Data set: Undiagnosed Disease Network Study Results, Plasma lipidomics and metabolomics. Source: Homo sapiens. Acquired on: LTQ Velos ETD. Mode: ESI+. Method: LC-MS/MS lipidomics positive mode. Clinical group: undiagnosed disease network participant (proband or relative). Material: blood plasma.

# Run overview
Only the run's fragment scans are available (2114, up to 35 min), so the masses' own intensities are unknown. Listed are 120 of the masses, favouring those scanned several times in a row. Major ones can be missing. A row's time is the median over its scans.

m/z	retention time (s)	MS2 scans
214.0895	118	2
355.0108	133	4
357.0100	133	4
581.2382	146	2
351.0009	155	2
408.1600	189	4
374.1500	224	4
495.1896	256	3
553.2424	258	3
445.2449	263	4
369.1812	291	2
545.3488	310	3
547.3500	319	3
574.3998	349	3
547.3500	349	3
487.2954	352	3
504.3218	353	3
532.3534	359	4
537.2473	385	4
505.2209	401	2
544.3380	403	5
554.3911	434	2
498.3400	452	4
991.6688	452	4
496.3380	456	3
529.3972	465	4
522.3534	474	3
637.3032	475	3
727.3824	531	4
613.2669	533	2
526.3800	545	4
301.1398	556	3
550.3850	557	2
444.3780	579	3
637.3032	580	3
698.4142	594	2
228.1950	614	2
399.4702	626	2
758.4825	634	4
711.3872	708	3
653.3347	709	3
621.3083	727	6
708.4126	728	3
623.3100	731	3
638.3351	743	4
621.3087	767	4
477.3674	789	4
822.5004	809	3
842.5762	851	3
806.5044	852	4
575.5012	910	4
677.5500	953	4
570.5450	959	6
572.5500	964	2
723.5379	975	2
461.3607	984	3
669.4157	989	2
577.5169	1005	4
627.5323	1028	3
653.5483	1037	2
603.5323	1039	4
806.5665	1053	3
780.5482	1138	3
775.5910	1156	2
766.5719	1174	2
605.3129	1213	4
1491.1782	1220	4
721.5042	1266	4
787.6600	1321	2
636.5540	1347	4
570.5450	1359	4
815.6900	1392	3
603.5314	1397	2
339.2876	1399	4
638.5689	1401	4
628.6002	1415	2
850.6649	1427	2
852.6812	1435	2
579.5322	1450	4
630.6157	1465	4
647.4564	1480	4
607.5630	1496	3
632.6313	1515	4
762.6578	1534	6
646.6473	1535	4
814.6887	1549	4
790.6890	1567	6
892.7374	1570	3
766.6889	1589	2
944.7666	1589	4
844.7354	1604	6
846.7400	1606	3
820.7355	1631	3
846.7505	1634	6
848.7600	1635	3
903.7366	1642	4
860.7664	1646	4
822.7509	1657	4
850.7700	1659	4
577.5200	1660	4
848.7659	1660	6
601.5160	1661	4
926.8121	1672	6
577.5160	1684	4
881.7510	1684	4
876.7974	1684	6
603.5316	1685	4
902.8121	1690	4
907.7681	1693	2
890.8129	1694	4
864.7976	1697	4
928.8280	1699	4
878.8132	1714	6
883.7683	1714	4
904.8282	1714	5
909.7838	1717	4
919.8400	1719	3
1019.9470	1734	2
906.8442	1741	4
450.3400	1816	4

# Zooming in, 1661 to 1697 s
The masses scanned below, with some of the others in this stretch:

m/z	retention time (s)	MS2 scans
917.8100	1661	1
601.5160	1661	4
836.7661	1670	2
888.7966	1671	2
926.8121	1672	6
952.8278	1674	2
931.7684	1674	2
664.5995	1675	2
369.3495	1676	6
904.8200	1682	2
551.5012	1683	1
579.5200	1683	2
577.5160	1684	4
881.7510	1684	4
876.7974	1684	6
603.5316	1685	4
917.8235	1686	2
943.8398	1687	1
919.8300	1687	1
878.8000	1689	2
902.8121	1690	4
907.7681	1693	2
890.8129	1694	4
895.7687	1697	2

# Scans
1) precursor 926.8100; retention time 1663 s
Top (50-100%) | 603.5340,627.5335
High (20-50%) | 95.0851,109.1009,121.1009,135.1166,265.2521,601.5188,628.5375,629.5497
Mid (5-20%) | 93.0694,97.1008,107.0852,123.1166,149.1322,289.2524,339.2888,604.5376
[M+NH4]+ of TG 56:5, C59H104O6 (rule-based lipid annotation).
Peak formulas, by exact mass:
  m/z 93.0694 C7H9+
  m/z 95.0851 C7H11+
  m/z 97.1008 C7H13+
  m/z 107.0852 C8H11+
  m/z 109.1009 C8H13+
  m/z 121.1009 C9H13+
  m/z 123.1166 C9H15+
  m/z 135.1166 C10H15+
  m/z 149.1322 C11H17+
  m/z 265.2521 C18H33O+
  m/z 289.2524 C20H33O+
  m/z 339.2888 C21H39O3+
  m/z 601.5188 C39H69O4+
  m/z 603.5340 C39H71O4+
  m/z 627.5335 C41H71O4+
  m/z 629.5497 C41H73O4+

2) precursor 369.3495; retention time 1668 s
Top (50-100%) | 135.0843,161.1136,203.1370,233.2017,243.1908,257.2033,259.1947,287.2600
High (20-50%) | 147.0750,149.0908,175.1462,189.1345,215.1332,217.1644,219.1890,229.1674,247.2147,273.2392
Composition C27H45+; not identified further. This scan alone may not settle the call. Much of the strong signal is not assigned to this ion.

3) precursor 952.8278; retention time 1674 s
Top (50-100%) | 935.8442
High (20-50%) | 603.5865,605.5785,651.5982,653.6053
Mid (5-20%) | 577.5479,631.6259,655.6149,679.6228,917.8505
Composition C61H110NO6+; not identified further. This scan alone may not settle the call.

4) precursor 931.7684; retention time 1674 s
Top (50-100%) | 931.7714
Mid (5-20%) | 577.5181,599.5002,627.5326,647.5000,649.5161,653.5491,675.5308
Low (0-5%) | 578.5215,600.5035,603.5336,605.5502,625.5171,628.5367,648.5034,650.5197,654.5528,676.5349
Elutes with scan 1, and the two masses fit one molecule, C59H104O6, as [M+NH4]+ there and [M+Na]+ here. So this ion is probably C59H104NaO6+.
Peak formulas, by exact mass:
  m/z 577.5181 C37H69O4+
  m/z 603.5336 C39H71O4+
  m/z 605.5502 C39H73O4+
  m/z 647.5000 C41H68NaO4+
  m/z 653.5491 C43H73O4+
  m/z 675.5308 C43H72NaO4+
  m/z 931.7714 C59H104NaO6+ precursor

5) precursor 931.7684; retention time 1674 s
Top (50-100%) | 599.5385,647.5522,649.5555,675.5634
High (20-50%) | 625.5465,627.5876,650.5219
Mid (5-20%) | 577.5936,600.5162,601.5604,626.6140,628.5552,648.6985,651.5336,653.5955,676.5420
Appears at about the same time as scan 1, and the two masses fit one molecule, C59H104O6, as [M+NH4]+ there and [M+Na]+ here. So this ion is probably C59H104NaO6+.

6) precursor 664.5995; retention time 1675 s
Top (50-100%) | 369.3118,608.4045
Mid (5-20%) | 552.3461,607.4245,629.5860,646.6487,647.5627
Best ion formula, uncertain: C45H78NO2+. This scan alone may not settle the call.

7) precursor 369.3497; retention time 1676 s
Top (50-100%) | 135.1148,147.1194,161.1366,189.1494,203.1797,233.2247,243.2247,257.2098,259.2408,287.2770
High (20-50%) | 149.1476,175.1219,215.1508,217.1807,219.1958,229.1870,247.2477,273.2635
Best ion formula, uncertain: C27H45+. This scan alone may not settle the call. Much of the strong signal is not assigned to this ion.

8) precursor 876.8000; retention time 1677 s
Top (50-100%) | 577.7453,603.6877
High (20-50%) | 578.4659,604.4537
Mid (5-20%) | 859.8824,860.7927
Best ion formula, uncertain: C55H106NO6+.

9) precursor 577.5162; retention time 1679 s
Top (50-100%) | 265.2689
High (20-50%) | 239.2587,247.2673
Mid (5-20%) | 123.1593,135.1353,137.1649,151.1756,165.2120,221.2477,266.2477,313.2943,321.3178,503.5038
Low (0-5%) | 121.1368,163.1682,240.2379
Composition C37H69O4+; not identified further. This scan alone may not settle the call. Much of the strong signal is not assigned to this ion.

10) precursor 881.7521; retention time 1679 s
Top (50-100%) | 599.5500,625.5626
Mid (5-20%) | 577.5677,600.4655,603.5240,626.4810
Composition C55H102NaO6+; not identified further. This scan alone may not settle the call. Much of the strong signal is not assigned to this ion.

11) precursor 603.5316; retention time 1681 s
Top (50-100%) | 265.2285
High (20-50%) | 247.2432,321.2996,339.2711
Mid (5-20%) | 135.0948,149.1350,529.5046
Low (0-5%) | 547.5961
Best ion formula, uncertain: C39H71O4+. This scan alone may not settle the call.

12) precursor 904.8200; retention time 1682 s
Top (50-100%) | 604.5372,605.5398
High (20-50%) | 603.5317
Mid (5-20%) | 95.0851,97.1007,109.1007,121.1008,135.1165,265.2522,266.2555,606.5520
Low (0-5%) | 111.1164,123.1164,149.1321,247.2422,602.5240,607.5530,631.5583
Composition C57H108NO6+; not identified further. The selected precursor is its M+2 isotope peak.

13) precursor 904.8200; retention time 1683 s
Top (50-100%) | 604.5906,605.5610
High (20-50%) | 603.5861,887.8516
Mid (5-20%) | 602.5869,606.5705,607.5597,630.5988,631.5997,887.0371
Best ion formula, uncertain: C57H108NO6+. The selected precursor is its M+2 isotope peak.

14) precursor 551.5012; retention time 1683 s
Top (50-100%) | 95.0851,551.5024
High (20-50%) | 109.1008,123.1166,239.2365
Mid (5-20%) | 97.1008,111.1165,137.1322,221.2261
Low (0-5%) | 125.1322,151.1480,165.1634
Composition C35H67O4+; not identified further. Likely class: Glycerolipids.
Peak formulas, by exact mass:
  m/z 95.0851 C7H11+
  m/z 97.1008 C7H13+
  m/z 109.1008 C8H13+
  m/z 111.1165 C8H15+
  m/z 123.1166 C9H15+
  m/z 125.1322 C9H17+
  m/z 137.1322 C10H17+
  m/z 151.1480 C11H19+
  m/z 165.1634 C12H21+
  m/z 221.2261 C16H29+
  m/z 239.2365 C16H31O+
  m/z 551.5024 C35H67O4+ precursor

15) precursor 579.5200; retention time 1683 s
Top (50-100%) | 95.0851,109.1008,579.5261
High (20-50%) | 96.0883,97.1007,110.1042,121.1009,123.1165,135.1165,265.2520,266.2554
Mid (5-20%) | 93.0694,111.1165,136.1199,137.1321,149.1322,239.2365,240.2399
By mass alone: 149.1322 C11H17+, 137.1321 C10H17+, 135.1165 C10H15+, 123.1165 C9H15+, 121.1009 C9H13+, 111.1165 C8H15+, 109.1008 C8H13+, 97.1007 C7H13+, 95.0851 C7H11+, 93.0694 C7H9+. Formula: undetermined. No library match.

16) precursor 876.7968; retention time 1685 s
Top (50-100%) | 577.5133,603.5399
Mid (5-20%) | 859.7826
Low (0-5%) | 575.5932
Composition C55H106NO6+; not identified further. This scan alone may not settle the call.

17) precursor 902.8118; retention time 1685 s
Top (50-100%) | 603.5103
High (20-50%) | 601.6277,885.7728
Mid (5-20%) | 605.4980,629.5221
Best ion formula, uncertain: C57H108NO6+. This scan alone may not settle the call. Much of the strong signal is not assigned to this ion.

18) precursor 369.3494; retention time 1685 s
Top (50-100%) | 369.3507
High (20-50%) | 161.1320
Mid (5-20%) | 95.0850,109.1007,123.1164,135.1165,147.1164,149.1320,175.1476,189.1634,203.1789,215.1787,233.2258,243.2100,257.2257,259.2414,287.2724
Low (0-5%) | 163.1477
Composition C27H45+; not identified further. Likely class: Steroids and steroid derivatives.
Peak formulas, by exact mass:
  m/z 95.0850 C7H11+
  m/z 109.1007 C8H13+
  m/z 123.1164 C9H15+
  m/z 135.1165 C10H15+
  m/z 147.1164 C11H15+
  m/z 149.1320 C11H17+
  m/z 161.1320 C12H17+
  m/z 163.1477 C12H19+
  m/z 175.1476 C13H19+
  m/z 189.1634 C14H21+
  m/z 203.1789 C15H23+
  m/z 215.1787 C16H23+
  m/z 233.2258 C17H29+
  m/z 243.2100 C18H27+
  m/z 257.2257 C19H29+
  m/z 259.2414 C19H31+
  m/z 287.2724 C21H35+ (loss of C6H10)
  m/z 369.3507 C27H45+ precursor

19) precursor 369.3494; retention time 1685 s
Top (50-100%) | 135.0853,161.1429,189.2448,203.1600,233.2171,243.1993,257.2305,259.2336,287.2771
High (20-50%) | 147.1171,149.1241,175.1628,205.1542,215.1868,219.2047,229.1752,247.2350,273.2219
Best ion formula, uncertain: C27H45+. This scan alone may not settle the call. Much of the strong signal is not assigned to this ion.

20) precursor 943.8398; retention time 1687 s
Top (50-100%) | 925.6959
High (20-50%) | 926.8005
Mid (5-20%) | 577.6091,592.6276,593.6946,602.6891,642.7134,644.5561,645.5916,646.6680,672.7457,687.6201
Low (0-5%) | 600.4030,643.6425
Best ion formula, uncertain: C59H111N2O6+. Another ion of the same compound would help confirm this.

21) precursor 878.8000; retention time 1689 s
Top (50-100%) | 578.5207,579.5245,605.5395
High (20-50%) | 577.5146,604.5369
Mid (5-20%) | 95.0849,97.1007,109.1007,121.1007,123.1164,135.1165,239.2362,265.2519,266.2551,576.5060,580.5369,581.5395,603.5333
By mass alone: 135.1165 C10H15+, 123.1164 C9H15+, 121.1007 C9H13+, 109.1007 C8H13+, 97.1007 C7H13+, 95.0849 C7H11+. Formula: undetermined. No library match.

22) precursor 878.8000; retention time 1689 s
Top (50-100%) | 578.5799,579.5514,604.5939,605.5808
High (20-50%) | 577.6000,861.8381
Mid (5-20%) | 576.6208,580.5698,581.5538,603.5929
Best ion formula, uncertain: C55H106NO6+. The selected precursor is its M+2 isotope peak.

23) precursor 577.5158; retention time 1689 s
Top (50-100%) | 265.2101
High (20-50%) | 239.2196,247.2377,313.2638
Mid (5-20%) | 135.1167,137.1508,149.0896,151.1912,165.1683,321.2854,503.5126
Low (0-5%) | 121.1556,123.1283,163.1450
Best ion formula, uncertain: C37H69O4+. This scan alone may not settle the call.

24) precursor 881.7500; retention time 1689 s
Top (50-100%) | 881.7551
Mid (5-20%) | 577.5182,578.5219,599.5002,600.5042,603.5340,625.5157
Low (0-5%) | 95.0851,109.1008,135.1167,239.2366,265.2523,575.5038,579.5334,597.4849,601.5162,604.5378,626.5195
C55H102NaO6+; most likely C55H102O6 as [M+Na]+. No structure assigned. Likely class: Glycerolipids.
Peak formulas, by exact mass:
  m/z 95.0851 C7H11+
  m/z 109.1008 C8H13+
  m/z 135.1167 C10H15+
  m/z 239.2366 C16H31O+
  m/z 265.2523 C18H33O+
  m/z 575.5038 C37H67O4+
  m/z 577.5182 C37H69O4+
  m/z 579.5334 C37H71O4+
  m/z 597.4849 C37H66NaO4+
  m/z 603.5340 C39H71O4+
  m/z 625.5157 C39H70NaO4+
  m/z 881.7551 C55H102NaO6+ precursor

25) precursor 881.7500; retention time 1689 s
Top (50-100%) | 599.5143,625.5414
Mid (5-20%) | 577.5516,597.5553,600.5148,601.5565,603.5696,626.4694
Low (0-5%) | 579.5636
Composition C55H102NaO6+; not identified further. This scan alone may not settle the call.

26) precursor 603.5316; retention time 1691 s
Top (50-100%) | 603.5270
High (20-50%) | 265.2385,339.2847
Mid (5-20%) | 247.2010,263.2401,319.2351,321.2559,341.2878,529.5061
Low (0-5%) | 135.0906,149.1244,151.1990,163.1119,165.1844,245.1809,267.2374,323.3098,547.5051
By mass alone: 163.1119 C11H15O+, 135.0906 C8H11N2+. Formula: undetermined. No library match.

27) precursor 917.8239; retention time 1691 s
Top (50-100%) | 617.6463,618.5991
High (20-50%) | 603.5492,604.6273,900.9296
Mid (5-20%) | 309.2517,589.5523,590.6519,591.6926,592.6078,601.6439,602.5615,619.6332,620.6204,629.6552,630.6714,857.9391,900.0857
Best ion formula, uncertain: C57H109N2O6+. Another ion of the same compound would help confirm this.

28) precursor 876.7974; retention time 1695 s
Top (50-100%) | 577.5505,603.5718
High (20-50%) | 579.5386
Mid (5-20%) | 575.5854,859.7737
Comes out with scan 24, and together they fit one molecule, C55H102O6, as [M+Na]+ there and [M+NH4]+ here. That would make the ion C55H106NO6+.

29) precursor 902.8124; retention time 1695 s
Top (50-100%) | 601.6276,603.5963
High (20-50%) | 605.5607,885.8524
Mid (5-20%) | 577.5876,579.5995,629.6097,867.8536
Best ion formula, uncertain: C57H108NO6+.

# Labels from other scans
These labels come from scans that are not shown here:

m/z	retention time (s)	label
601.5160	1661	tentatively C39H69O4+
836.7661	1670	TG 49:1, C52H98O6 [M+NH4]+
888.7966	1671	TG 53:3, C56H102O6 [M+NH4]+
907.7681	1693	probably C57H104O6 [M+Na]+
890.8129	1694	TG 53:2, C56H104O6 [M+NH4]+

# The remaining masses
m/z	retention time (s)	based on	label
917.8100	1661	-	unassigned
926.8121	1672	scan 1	TG 56:5, C59H104O6 [M+NH4]+
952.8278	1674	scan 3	probably C61H110NO6+
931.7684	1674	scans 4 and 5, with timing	probably [M+Na]+ of the molecule that gives 926.8121 (TG 56:5)
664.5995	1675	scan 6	tentatively C45H78NO2+
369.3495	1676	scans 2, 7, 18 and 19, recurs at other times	probably C27H45+ (the spectrum may be mixed) (perhaps background, or a peak's tail)
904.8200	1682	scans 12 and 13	perhaps an isotope peak of C57H108NO6+
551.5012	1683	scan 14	C35H67O4+
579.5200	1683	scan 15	unassigned
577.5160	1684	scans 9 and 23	probably C37H69O4+ (the spectrum may be mixed)
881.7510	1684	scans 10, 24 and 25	probably C55H102O6 [M+Na]+
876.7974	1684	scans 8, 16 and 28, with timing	probably [M+NH4]+ of the molecule that gives 881.7510 (C55H102O6)
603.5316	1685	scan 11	tentatively C39H71O4+
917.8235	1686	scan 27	tentatively C57H109N2O6+
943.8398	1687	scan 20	tentatively C59H111N2O6+
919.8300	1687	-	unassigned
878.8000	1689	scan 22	perhaps an isotope peak of C55H106NO6+
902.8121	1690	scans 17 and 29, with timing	probably [M+NH4]+ of the molecule that gives 907.7681 (C57H104O6)
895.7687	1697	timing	probably [M+Na]+ of the molecule that gives 890.8129 (TG 53:2)

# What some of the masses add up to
- At 1672 s, 2 masses probably come from one molecule, TG 56:5 (C59H104O6): 926.8121 [M+NH4]+ and 931.7684 [M+Na]+.
- At 1684 s, 2 masses probably come from one molecule, C55H102O6: 881.7510 [M+Na]+ and 876.7974 [M+NH4]+.
- At 1693 s, 2 masses probably come from one molecule, C57H104O6: 907.7681 [M+Na]+ and 902.8121 [M+NH4]+.
- At 1694 s, 2 masses probably come from one molecule, TG 53:2 (C56H104O6): 890.8129 [M+NH4]+ and 895.7687 [M+Na]+.